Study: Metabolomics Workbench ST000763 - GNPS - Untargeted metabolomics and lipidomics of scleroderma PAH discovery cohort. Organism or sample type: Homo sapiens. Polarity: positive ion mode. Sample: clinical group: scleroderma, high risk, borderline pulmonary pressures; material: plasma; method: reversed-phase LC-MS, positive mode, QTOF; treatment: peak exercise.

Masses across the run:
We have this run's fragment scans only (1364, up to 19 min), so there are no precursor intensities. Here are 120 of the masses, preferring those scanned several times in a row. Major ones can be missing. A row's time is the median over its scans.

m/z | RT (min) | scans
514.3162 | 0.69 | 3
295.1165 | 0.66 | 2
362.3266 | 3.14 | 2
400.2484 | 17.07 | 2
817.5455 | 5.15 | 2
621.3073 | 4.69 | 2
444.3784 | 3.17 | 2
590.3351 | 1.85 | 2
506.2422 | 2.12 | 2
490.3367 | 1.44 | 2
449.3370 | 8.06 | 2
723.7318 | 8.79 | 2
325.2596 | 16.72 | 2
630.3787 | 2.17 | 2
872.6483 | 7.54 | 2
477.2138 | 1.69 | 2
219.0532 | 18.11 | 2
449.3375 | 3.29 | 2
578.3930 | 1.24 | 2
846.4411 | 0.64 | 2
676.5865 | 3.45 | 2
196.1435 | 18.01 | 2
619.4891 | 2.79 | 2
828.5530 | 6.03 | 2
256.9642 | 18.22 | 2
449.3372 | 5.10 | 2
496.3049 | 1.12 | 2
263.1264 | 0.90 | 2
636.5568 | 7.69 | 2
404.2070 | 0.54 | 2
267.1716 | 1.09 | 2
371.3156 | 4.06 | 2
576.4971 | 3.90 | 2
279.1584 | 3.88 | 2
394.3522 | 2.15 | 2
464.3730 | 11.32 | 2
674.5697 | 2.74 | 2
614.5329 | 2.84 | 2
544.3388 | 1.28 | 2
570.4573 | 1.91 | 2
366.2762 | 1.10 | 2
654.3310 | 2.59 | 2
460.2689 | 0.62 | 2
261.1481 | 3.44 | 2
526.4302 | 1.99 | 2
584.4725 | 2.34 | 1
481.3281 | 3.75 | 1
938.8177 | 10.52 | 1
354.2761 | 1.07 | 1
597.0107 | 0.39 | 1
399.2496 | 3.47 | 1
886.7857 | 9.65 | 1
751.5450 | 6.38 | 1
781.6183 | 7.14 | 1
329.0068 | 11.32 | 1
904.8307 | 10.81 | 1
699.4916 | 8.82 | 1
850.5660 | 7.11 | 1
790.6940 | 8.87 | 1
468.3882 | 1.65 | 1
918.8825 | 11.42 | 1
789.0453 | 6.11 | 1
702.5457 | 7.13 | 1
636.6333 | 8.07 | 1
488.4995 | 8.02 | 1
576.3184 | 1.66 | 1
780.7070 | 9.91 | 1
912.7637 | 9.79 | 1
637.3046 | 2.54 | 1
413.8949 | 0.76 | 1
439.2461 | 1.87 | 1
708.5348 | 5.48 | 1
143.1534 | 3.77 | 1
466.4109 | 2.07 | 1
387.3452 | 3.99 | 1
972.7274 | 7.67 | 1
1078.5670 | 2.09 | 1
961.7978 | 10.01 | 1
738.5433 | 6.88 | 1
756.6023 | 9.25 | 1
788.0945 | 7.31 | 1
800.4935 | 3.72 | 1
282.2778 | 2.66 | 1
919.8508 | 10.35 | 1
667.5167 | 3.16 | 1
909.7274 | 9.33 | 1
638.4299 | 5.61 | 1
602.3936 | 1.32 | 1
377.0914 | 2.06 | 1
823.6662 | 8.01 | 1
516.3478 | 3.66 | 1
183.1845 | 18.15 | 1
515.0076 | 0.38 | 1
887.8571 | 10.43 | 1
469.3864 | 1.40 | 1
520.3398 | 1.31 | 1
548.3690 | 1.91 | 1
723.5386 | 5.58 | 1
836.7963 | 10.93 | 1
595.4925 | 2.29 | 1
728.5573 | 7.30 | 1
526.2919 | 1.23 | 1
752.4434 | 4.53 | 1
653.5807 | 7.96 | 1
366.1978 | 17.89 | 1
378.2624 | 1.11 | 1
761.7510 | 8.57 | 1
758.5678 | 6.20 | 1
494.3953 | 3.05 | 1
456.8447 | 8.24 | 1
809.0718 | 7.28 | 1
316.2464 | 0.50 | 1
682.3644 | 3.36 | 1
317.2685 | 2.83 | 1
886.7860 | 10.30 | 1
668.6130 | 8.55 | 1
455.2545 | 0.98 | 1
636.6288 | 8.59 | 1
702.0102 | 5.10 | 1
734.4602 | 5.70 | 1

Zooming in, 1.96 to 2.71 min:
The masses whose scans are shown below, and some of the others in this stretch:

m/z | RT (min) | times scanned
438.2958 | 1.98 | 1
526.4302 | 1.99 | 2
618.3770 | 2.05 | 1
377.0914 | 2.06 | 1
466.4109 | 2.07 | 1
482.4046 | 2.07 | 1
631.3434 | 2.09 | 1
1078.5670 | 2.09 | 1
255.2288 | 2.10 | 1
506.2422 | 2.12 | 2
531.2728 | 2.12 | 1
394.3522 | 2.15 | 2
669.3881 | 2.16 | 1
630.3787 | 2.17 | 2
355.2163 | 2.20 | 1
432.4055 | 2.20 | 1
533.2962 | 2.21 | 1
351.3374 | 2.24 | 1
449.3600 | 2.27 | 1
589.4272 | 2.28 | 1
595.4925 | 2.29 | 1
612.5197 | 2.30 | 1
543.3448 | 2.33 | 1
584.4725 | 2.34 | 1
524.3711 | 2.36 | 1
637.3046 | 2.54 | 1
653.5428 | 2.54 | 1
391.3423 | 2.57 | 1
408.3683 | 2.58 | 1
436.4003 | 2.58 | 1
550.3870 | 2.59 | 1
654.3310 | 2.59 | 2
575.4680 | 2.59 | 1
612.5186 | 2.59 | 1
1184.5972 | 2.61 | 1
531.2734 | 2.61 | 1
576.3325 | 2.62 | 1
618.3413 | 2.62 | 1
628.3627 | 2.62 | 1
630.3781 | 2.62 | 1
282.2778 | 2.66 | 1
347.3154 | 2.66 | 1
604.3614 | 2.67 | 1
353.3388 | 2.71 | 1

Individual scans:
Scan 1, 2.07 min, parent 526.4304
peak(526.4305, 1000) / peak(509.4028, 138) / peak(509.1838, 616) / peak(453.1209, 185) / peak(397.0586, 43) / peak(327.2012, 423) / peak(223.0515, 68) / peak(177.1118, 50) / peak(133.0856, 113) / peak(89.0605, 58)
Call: Ion C27H60NO8+, likely [M+NH4]+ of C27H56O8; structure open.

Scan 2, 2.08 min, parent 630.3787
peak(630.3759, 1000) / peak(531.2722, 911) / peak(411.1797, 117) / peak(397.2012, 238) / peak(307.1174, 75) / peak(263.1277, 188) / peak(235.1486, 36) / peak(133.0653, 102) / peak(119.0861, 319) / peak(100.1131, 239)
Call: Low-mass fragments fit 119.0861 C9H11+, 100.1131 C6H14N+. Formula candidates: C39H52NO6+, score 0.21.

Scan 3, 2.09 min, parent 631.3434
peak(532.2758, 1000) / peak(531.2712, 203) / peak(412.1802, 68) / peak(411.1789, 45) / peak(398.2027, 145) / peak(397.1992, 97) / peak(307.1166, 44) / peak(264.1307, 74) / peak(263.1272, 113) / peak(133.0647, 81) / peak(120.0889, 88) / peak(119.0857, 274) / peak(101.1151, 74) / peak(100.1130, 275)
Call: Low-mass fragments fit 119.0857 C9H11+, 100.1130 C6H14N+.

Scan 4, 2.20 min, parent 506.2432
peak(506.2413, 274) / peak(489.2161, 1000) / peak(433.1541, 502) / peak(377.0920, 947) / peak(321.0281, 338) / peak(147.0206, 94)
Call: Ion C23H42NO7P2+, likely [M+NH4]+ of C23H38O7P2; structure open.
Assigned peaks: 147.0206 C5H8O3P+; 321.0281 C11H15O7P2+ loss of C12H27N; 377.0920 C15H23O7P2+ loss of C8H19N; 433.1541 C19H31O7P2+ loss of C4H11N; 489.2161 C23H39O7P2+ loss of NH3; 506.2413 C23H42NO7P2+ (precursor)
Candidates for C23H38O7P2 [M+NH4]+, with the chance of each: CC(C)(C)c1cc(C(C)(C)C)c(OP2OCC3(CO2)COP(=O)(O)OC3)c(C(C)(C)C)c1 (in silico) (0.18); none of these (0.82)

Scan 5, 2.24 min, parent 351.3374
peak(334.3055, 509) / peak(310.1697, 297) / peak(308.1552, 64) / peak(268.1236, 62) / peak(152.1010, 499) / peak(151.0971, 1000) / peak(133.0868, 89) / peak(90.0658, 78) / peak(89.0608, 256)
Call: Low-mass fragments fit 133.0868 C6H13O3+, 89.0608 C4H9O2+.

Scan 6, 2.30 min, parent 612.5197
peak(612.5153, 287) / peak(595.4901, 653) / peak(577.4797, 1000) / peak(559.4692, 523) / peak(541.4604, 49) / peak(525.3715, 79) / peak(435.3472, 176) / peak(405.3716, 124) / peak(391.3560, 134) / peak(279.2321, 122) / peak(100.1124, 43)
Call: Ion formula probably C36H70NO6+. This ion alone may not settle the call.

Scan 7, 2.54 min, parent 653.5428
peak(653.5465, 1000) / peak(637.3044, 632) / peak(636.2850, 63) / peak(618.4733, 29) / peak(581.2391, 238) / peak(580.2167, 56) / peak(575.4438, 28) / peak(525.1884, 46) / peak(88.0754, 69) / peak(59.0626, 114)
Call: Ion formula probably C38H73N2O6+. This ion alone may not settle the call.

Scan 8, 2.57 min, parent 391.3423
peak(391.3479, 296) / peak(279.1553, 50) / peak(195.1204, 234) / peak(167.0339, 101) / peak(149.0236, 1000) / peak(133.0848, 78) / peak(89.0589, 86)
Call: Composition C22H47O5+; not identified further. A better scan would help confirm this.

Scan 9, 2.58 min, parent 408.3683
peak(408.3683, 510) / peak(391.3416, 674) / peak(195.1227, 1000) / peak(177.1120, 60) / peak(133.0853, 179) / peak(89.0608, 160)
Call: [M+NH4]+ of C22H46O5; a weak lead is 2-[2-[2-(2-tetradecoxyethoxy)ethoxy]ethoxy]ethanol, CCCCCCCCCCCCCCOCCOCCOCCOCCO or something close to it. Class: Organooxygen compounds.
Assigned peaks: 195.1227 C8H19O5+; 391.3416 C22H47O5+ loss of NH3; 408.3683 C22H50NO5+ (precursor)

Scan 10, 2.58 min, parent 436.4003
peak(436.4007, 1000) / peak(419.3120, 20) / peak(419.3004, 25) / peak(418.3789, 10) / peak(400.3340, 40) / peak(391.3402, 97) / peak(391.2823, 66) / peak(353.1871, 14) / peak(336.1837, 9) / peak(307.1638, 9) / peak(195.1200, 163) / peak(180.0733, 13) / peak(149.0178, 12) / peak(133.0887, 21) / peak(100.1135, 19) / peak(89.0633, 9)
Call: Ion formula probably C24H54NO5+.

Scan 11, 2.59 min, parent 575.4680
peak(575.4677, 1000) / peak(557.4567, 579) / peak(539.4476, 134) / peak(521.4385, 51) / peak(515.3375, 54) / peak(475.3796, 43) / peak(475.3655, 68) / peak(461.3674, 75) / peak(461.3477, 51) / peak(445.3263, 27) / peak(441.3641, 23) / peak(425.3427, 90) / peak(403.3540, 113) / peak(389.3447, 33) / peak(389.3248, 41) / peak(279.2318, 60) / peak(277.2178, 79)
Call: Ion formula probably C36H63O5+. A better scan would help confirm this.
Assigned peaks: 277.2178 C18H29O2+; 279.2318 C18H31O2+; 389.3248 C22H45O5+ loss of C14H18; 475.3796 C30H51O4+ loss of C6H12O; 521.4385 C36H57O2+ loss of 3 H2O; 539.4476 C36H59O3+ loss of 2 H2O; 557.4567 C36H61O4+ loss of H2O; 575.4677 C36H63O5+ (precursor)

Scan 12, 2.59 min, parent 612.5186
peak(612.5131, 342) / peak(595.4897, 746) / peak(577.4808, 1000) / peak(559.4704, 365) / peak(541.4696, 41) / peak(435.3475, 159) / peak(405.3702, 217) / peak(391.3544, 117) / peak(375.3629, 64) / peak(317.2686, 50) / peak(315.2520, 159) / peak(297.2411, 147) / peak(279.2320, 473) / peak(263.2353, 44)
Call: Ion C36H70NO6+, likely [M+NH4]+ of C36H66O6; structure open.
Assigned peaks: 279.2320 C18H31O2+; 315.2520 C18H35O4+; 317.2686 C18H37O4+; 375.3629 C26H47O+; 559.4704 C36H63O4+ loss of 2 H2O + NH3; 577.4808 C36H65O5+ loss of H2O + NH3

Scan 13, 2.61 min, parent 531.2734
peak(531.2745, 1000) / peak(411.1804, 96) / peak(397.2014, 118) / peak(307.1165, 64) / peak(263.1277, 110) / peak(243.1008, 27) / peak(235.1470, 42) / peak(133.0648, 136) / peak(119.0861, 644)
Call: Ion formula probably C33H39O6+. This ion alone may not settle the call.
Assigned peaks: 119.0861 C9H11+; 133.0648 C9H9O+; 243.1008 C15H15O3+; 263.1277 C15H19O4+; 307.1165 C16H19O6+; 397.2014 C24H29O5+ loss of C9H10O; 411.1804 C24H27O6+ loss of C9H12; 531.2745 C33H39O6+ (precursor)

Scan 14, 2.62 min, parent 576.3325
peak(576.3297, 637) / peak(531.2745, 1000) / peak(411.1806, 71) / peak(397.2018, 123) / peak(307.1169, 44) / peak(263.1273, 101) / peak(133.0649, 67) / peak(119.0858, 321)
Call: Precursor loses C2H7N to 531.2745. Low-mass fragments fit 119.0858 C9H11+. Formula candidates: C35H46NO6+, score 0.16.

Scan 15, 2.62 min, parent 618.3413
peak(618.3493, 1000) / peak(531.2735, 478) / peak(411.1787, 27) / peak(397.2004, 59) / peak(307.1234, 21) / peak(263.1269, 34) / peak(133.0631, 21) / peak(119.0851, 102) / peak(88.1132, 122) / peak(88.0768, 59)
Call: Low-mass fragments fit 119.0851 C9H11+, 88.1132 C5H14N+, 88.0768 C4H10NO+. Formula candidates: C30H53NO10P+, score 0.15.

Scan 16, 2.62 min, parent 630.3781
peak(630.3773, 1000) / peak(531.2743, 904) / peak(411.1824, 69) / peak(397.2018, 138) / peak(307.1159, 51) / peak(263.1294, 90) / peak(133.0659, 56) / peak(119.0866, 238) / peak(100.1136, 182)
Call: Low-mass fragments fit 119.0866 C9H11+. Formula candidates: C39H52NO6+, score 0.30.

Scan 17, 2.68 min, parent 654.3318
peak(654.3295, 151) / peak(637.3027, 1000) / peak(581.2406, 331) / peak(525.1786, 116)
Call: Tentatively CC(C)(C)c1ccc(OP2(=O)OCC3(CO2)COP(=O)(Oc2ccc(C(C)(C)C)cc2C(C)(C)C)OC3)c(C(C)(C)C)c1 (C33H50O8P2, [M+NH4]+).
Assigned peaks: 525.1786 C25H35O8P2+ loss of C8H19N; 581.2406 C29H43O8P2+ loss of C4H11N; 637.3027 C33H51O8P2+ loss of NH3; 654.3295 C33H54NO8P2+ (precursor)
Candidates for C33H50O8P2 [M+NH4]+, with the chance of each: CC(C)(C)c1ccc(OP2(=O)OCC3(CO2)COP(=O)(Oc2ccc(C(C)(C)C)cc2C(C)(C)C)OC3)c(C(C)(C)C)c1 (0.63); none of these (0.37)

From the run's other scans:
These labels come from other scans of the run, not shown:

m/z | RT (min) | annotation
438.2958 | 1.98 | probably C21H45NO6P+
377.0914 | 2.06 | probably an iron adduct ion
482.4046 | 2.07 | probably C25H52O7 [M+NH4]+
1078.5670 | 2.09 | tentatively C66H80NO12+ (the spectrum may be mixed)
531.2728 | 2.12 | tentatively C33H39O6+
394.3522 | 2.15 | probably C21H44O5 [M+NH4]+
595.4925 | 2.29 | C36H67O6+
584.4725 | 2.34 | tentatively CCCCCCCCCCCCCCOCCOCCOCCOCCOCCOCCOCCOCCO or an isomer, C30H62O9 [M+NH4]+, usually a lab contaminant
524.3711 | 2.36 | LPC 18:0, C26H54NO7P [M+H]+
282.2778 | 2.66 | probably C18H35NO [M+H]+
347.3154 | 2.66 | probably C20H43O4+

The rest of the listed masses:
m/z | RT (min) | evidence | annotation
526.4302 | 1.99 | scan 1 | probably C27H56O8 [M+NH4]+
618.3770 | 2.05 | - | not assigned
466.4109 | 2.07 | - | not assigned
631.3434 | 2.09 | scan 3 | not assigned
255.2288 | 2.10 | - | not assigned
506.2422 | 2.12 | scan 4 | probably C23H38O7P2 [M+NH4]+
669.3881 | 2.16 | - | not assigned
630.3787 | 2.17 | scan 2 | not assigned
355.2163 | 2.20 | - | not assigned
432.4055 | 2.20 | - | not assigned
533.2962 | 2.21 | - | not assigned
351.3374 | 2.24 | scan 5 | not assigned
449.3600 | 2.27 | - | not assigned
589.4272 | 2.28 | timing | probably [M+Na]+ of the molecule that gives 584.4725 (tentatively CCCCCCCCCCCCCCOCCOCCOCCOCCOCCOCCOCCOCCO or an isomer), usually a lab contaminant
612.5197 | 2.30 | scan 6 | tentatively C36H70NO6+
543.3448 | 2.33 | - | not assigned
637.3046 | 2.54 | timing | probably [M+H]+ of the molecule that gives 654.3310 (C33H50O8P2), usually a lab contaminant
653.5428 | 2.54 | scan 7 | tentatively C38H73N2O6+
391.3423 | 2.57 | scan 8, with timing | probably [M+H]+ of the molecule that gives 408.3683 (C22H46O5), usually a lab contaminant
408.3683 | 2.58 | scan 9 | tentatively 2-[2-[2-(2-tetradecoxyethoxy)ethoxy]ethoxy]ethanol or an isomer, C22H46O5 [M+NH4]+, usually a lab contaminant
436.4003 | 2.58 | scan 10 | tentatively C24H54NO5+
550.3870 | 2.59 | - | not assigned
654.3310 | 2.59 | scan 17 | tentatively CC(C)(C)c1ccc(OP2(=O)OCC3(CO2)COP(=O)(Oc2ccc(C(C)(C)C)cc2C(C)(C)C)OC3)c(C(C)(C)C)c1, C33H50O8P2 [M+NH4]+, usually a lab contaminant
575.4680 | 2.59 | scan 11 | tentatively C36H63O5+
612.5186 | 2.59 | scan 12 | probably C36H66O6 [M+NH4]+
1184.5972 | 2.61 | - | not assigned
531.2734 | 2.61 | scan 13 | tentatively C33H39O6+
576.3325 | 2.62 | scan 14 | not assigned
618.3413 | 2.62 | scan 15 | not assigned
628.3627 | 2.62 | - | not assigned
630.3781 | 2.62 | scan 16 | not assigned
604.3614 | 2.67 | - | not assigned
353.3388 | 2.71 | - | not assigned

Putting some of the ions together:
- At 2.34 min, 2 masses probably come from one molecule, tentatively CCCCCCCCCCCCCCOCCOCCOCCOCCOCCOCCOCCOCCO or an isomer (C30H62O9), usually a lab contaminant: 584.4725 [M+NH4]+ and 589.4272 [M+Na]+.
- At 2.58 min, 2 masses probably come from one molecule, tentatively 2-[2-[2-(2-tetradecoxyethoxy)ethoxy]ethoxy]ethanol or an isomer (C22H46O5), usually a lab contaminant: 408.3683 [M+NH4]+ and 391.3423 [M+H]+.
- At 2.59 min, 2 masses probably come from one molecule, tentatively CC(C)(C)c1ccc(OP2(=O)OCC3(CO2)COP(=O)(Oc2ccc(C(C)(C)C)cc2C(C)(C)C)OC3)c(C(C)(C)C)c1 (C33H50O8P2), usually a lab contaminant: 654.3310 [M+NH4]+ and 637.3046 [M+H]+.